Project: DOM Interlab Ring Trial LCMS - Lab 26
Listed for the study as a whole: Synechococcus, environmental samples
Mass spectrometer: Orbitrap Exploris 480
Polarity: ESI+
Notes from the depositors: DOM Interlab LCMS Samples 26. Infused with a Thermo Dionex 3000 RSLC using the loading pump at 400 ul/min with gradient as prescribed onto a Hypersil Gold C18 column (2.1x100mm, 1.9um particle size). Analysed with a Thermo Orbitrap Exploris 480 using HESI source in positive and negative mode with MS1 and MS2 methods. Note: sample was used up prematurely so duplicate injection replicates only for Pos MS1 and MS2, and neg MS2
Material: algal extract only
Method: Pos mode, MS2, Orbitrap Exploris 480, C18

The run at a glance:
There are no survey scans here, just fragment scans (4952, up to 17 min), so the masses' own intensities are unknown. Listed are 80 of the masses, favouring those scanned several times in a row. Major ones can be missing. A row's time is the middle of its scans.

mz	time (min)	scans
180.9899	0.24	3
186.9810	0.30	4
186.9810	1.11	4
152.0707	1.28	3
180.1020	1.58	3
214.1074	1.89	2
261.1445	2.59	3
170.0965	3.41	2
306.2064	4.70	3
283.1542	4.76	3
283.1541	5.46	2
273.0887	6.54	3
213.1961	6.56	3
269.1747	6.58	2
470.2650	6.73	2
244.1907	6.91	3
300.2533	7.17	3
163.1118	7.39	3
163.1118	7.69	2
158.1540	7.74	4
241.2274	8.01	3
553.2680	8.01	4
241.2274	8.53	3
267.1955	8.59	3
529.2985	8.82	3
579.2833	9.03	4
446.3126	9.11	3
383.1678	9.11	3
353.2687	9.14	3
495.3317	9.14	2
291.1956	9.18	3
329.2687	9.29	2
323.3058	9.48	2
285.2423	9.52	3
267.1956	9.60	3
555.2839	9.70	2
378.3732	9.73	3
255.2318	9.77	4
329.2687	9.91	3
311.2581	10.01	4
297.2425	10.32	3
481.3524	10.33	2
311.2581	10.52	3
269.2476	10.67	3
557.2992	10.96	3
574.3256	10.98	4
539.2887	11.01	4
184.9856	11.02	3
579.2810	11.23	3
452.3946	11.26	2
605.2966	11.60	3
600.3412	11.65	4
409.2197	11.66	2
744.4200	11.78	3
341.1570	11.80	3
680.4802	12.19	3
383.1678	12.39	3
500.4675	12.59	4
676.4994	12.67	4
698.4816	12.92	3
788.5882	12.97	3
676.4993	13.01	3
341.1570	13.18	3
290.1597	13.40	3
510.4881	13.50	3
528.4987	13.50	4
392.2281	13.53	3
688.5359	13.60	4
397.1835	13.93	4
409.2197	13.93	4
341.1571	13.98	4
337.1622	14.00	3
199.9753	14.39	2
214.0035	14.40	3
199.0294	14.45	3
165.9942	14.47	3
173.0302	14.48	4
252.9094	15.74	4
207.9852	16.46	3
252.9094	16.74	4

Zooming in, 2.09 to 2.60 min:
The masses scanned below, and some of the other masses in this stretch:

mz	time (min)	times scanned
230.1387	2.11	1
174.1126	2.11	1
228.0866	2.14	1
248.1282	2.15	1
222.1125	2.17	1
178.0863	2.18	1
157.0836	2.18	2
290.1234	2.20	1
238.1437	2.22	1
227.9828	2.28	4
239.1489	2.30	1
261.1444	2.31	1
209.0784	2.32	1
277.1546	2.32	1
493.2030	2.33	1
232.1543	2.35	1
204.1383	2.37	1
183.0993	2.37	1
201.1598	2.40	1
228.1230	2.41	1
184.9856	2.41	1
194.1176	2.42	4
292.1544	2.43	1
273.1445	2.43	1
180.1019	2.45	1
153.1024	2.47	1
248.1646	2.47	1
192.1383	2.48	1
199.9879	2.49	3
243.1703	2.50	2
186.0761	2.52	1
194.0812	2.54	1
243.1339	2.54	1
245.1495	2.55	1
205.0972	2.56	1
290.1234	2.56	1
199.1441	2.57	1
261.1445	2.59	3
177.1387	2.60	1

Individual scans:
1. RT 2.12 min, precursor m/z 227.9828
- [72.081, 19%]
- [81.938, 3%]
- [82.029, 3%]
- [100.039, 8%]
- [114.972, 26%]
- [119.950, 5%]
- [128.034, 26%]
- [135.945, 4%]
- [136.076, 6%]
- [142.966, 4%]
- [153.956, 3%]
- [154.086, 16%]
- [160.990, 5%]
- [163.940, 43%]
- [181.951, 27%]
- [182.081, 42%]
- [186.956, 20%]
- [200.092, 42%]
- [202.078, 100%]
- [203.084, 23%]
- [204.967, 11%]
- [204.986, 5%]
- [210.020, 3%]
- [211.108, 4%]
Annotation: Reads as inorganic or metal-containing ion.

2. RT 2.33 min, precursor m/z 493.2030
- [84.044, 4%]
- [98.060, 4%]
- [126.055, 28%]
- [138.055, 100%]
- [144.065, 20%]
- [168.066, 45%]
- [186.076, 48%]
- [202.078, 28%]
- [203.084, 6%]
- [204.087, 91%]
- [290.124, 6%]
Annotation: Ion C20H33N2O12+, likely [M+H]+ of C20H32N2O12; structure open. Likely class: Organooxygen compounds.
Fragment ions: 98.060 C5H8NO+ | 126.055 C6H8NO2+ | 138.055 C7H8NO2+ | 144.065 C6H10NO3+ | 168.066 C8H10NO3+ | 186.076 C8H12NO4+ | 204.087 C8H14NO5+ | 290.124 C12H20NO7+

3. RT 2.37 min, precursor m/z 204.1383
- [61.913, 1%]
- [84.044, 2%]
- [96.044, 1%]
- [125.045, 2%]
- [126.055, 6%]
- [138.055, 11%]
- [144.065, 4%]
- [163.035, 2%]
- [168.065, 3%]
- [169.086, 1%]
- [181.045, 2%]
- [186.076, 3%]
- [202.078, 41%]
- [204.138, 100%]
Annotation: Ion formula probably C13H18NO+. This ion alone may not settle the call.

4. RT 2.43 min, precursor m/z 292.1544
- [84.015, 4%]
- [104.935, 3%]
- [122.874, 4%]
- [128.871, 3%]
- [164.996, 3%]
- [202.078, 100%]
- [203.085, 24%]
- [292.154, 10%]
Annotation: Ion formula C16H22NO4+; adduct and structure open. A better scan would help confirm this.

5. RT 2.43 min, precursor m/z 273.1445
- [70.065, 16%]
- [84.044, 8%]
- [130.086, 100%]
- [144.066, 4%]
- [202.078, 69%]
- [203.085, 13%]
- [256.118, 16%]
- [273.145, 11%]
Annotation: Ion C12H21N2O5+, likely [M+H]+ of C12H20N2O5; structure open. Likely class: Carboxylic acids and derivatives.
Possible structures for C12H20N2O5 [M+H]+ (probability): COC(=O)C(N)CCC(=O)N1CCCC1C(=O)OC (in silico), p=0.10 | none of these, p=0.90
Fragment ions: 70.065 C4H8N+ | 84.044 C4H6NO+ | 130.086 C6H12NO2+ | 256.118 C12H18NO5+ | 273.145 precursor

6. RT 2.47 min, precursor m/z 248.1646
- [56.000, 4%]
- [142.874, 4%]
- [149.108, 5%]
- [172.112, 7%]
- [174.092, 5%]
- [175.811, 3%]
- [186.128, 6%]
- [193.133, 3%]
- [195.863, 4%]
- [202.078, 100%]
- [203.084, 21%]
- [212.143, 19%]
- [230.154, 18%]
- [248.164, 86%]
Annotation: Mass differences fit H2O to 230.154, 2 H2O to 212.143. Low-mass fragments fit 172.112 C12H14N+.

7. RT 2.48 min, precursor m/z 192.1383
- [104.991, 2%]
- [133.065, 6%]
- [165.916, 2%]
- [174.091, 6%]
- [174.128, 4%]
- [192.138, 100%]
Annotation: Ion C12H18NO+, likely [M+H]+ of C12H17NO; structure open.
Fragment ions: 133.065 C9H9O+ | 174.128 C12H16N+ | 192.138 precursor

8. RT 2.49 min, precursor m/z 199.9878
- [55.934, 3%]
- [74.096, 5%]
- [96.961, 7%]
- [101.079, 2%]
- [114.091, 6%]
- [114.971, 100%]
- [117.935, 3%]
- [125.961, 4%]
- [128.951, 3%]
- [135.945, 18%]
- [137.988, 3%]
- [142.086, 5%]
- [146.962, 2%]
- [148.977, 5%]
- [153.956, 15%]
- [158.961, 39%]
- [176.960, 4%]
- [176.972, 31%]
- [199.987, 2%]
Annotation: Reads as inorganic or metal-containing ion.

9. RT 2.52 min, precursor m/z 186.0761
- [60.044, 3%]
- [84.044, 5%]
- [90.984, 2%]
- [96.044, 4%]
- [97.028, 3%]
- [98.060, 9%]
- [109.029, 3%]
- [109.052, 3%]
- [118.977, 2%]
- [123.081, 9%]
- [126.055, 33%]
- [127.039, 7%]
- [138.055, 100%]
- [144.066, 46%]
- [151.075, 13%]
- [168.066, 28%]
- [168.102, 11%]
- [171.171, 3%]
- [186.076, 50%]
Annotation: Ion formula C8H12NO4+; adduct and structure open. Likely class: Organooxygen compounds.
Fragment ions: 84.044 C4H6NO+ | 96.044 C5H6NO+ | 98.060 C5H8NO+ | 126.055 C6H8NO2+ | 127.039 C6H7O3+ | 138.055 C7H8NO2+ | 144.066 C6H10NO3+ | 168.066 C8H10NO3+ | 186.076 precursor

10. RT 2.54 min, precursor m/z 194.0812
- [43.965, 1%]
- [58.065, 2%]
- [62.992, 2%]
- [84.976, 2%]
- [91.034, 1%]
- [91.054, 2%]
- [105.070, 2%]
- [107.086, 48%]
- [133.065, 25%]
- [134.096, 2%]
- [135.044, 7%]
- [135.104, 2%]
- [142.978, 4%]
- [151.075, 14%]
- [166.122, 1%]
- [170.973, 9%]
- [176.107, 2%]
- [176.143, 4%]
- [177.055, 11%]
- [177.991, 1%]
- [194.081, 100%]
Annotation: Ion formula C10H12NO3+; adduct and structure open.
Fragment ions: 107.086 C8H11+ | 133.065 C9H9O+ | 135.044 C8H7O2+ | 151.075 C9H11O2+ | 177.055 C10H9O3+ | 194.081 precursor

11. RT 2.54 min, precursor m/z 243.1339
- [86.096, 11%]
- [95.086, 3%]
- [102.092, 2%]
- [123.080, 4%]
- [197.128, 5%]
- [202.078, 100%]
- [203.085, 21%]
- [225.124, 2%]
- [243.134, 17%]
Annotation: Ion formula C11H19N2O4+; adduct and structure open. This ion alone may not settle the call. Some main peaks are unassigned, so the spectrum may be mixed.

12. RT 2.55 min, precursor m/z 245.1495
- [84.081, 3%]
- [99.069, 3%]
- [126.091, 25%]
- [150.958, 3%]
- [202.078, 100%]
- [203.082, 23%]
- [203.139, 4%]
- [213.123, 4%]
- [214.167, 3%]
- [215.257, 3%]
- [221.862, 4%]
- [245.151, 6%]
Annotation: Ion formula C11H21N2O4+; adduct and structure open. This ion alone may not settle the call. Some main peaks are unassigned, so the spectrum may be mixed.

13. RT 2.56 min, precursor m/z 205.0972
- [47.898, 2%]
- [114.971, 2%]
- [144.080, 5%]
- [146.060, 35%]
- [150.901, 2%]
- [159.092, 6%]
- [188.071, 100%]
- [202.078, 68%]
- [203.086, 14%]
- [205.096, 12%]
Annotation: Ion C11H13N2O2+, likely [M+H]+ of C11H12N2O2; structure open.
Possible structures for C11H12N2O2 [M+H]+ (probability): 2-(1H-indol-3-ylmethylamino)acetic acid, O=C(O)CNCc1c[nH]c2ccccc12, p=0.15 | Tryptophan, NC(Cc1c[nH]c2ccccc12)C(=O)O, p=0.11 | none of these, p=0.74
Fragment ions: 144.080 C10H10N+ | 146.060 C9H8NO+ | 159.092 C10H11N2+ | 188.071 C11H10NO2+ | 205.096 precursor

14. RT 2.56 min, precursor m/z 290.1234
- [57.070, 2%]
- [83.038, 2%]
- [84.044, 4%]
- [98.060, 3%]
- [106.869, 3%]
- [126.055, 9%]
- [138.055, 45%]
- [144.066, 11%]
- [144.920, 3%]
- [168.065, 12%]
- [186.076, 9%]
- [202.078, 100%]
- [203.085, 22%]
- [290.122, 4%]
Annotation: Ion C12H20NO7+, likely [M+H]+ of C12H19NO7; structure open. Some main peaks are unassigned, so the spectrum may be mixed.

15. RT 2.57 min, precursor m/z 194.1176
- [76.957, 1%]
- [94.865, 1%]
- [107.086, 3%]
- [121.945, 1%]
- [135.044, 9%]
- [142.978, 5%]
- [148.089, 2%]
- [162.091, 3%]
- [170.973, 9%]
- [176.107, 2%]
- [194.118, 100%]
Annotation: Ion C11H16NO2+, likely [M+H]+ of C11H15NO2; structure open.
Possible structures for C11H15NO2 [M+H]+ (probability): 1,3-Benzodioxolylbutanamine, CCC(N)Cc1ccc2c(c1)OCO2, p=0.14 | none of these, p=0.86
Fragment ions: 107.086 C8H11+ | 135.044 C8H7O2+ | 148.089 C10H12O+• | 162.091 C10H12NO+ | 176.107 C11H14NO+ | 194.118 precursor

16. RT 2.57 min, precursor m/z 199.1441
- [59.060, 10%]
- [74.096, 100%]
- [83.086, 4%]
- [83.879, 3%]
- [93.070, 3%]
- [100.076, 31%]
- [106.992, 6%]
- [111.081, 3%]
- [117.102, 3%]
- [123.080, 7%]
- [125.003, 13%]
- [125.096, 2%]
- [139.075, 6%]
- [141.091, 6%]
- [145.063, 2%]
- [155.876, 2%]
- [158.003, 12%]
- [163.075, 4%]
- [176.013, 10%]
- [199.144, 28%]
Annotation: Ion formula C10H19N2O2+; adduct and structure open.
Fragment ions: 59.060 C2H7N2+ | 74.096 C4H12N+ | 83.086 C6H11+ | 100.076 C5H10NO+ | 123.080 C8H11O+ | 139.075 C8H11O2+ | 141.091 C8H13O2+ | 199.144 precursor

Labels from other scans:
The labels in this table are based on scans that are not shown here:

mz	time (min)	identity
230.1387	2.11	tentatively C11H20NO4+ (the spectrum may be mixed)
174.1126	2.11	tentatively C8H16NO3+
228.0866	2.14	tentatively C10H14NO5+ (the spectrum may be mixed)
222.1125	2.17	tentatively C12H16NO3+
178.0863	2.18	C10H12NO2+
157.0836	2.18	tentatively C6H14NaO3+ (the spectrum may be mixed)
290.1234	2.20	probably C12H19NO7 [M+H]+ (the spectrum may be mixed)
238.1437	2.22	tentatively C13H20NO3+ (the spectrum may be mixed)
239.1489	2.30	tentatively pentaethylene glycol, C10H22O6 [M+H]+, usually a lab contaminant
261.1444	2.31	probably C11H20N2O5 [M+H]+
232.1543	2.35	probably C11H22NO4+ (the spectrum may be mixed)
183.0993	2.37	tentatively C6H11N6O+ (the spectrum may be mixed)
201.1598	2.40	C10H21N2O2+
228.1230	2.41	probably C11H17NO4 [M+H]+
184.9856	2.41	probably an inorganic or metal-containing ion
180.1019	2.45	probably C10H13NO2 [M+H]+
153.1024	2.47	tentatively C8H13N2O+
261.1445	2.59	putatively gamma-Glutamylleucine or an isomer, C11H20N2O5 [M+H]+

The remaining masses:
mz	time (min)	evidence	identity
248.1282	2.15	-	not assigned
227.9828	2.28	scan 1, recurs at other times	probably an inorganic or metal-containing ion (perhaps background, or a peak's tail)
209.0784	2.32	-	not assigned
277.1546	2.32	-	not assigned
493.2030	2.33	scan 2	probably C20H32N2O12 [M+H]+
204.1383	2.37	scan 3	tentatively C13H18NO+
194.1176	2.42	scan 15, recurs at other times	probably C11H15NO2 [M+H]+ (perhaps background, or a peak's tail)
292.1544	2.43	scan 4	probably C16H22NO4+
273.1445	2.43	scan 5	probably C12H20N2O5 [M+H]+
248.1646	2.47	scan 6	not assigned
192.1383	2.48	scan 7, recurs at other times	probably C12H17NO [M+H]+ (perhaps background, or a peak's tail)
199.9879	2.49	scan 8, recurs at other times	probably an inorganic or metal-containing ion (perhaps background, or a peak's tail)
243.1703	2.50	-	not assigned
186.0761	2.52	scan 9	C8H12NO4+
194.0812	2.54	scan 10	C10H12NO3+
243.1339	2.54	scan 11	probably C11H19N2O4+ (the spectrum may be mixed)
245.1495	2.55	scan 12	probably C11H21N2O4+ (the spectrum may be mixed)
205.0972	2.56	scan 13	probably C11H12N2O2 [M+H]+
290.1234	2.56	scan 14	probably C12H19NO7 [M+H]+ (the spectrum may be mixed)
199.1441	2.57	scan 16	C10H19N2O2+
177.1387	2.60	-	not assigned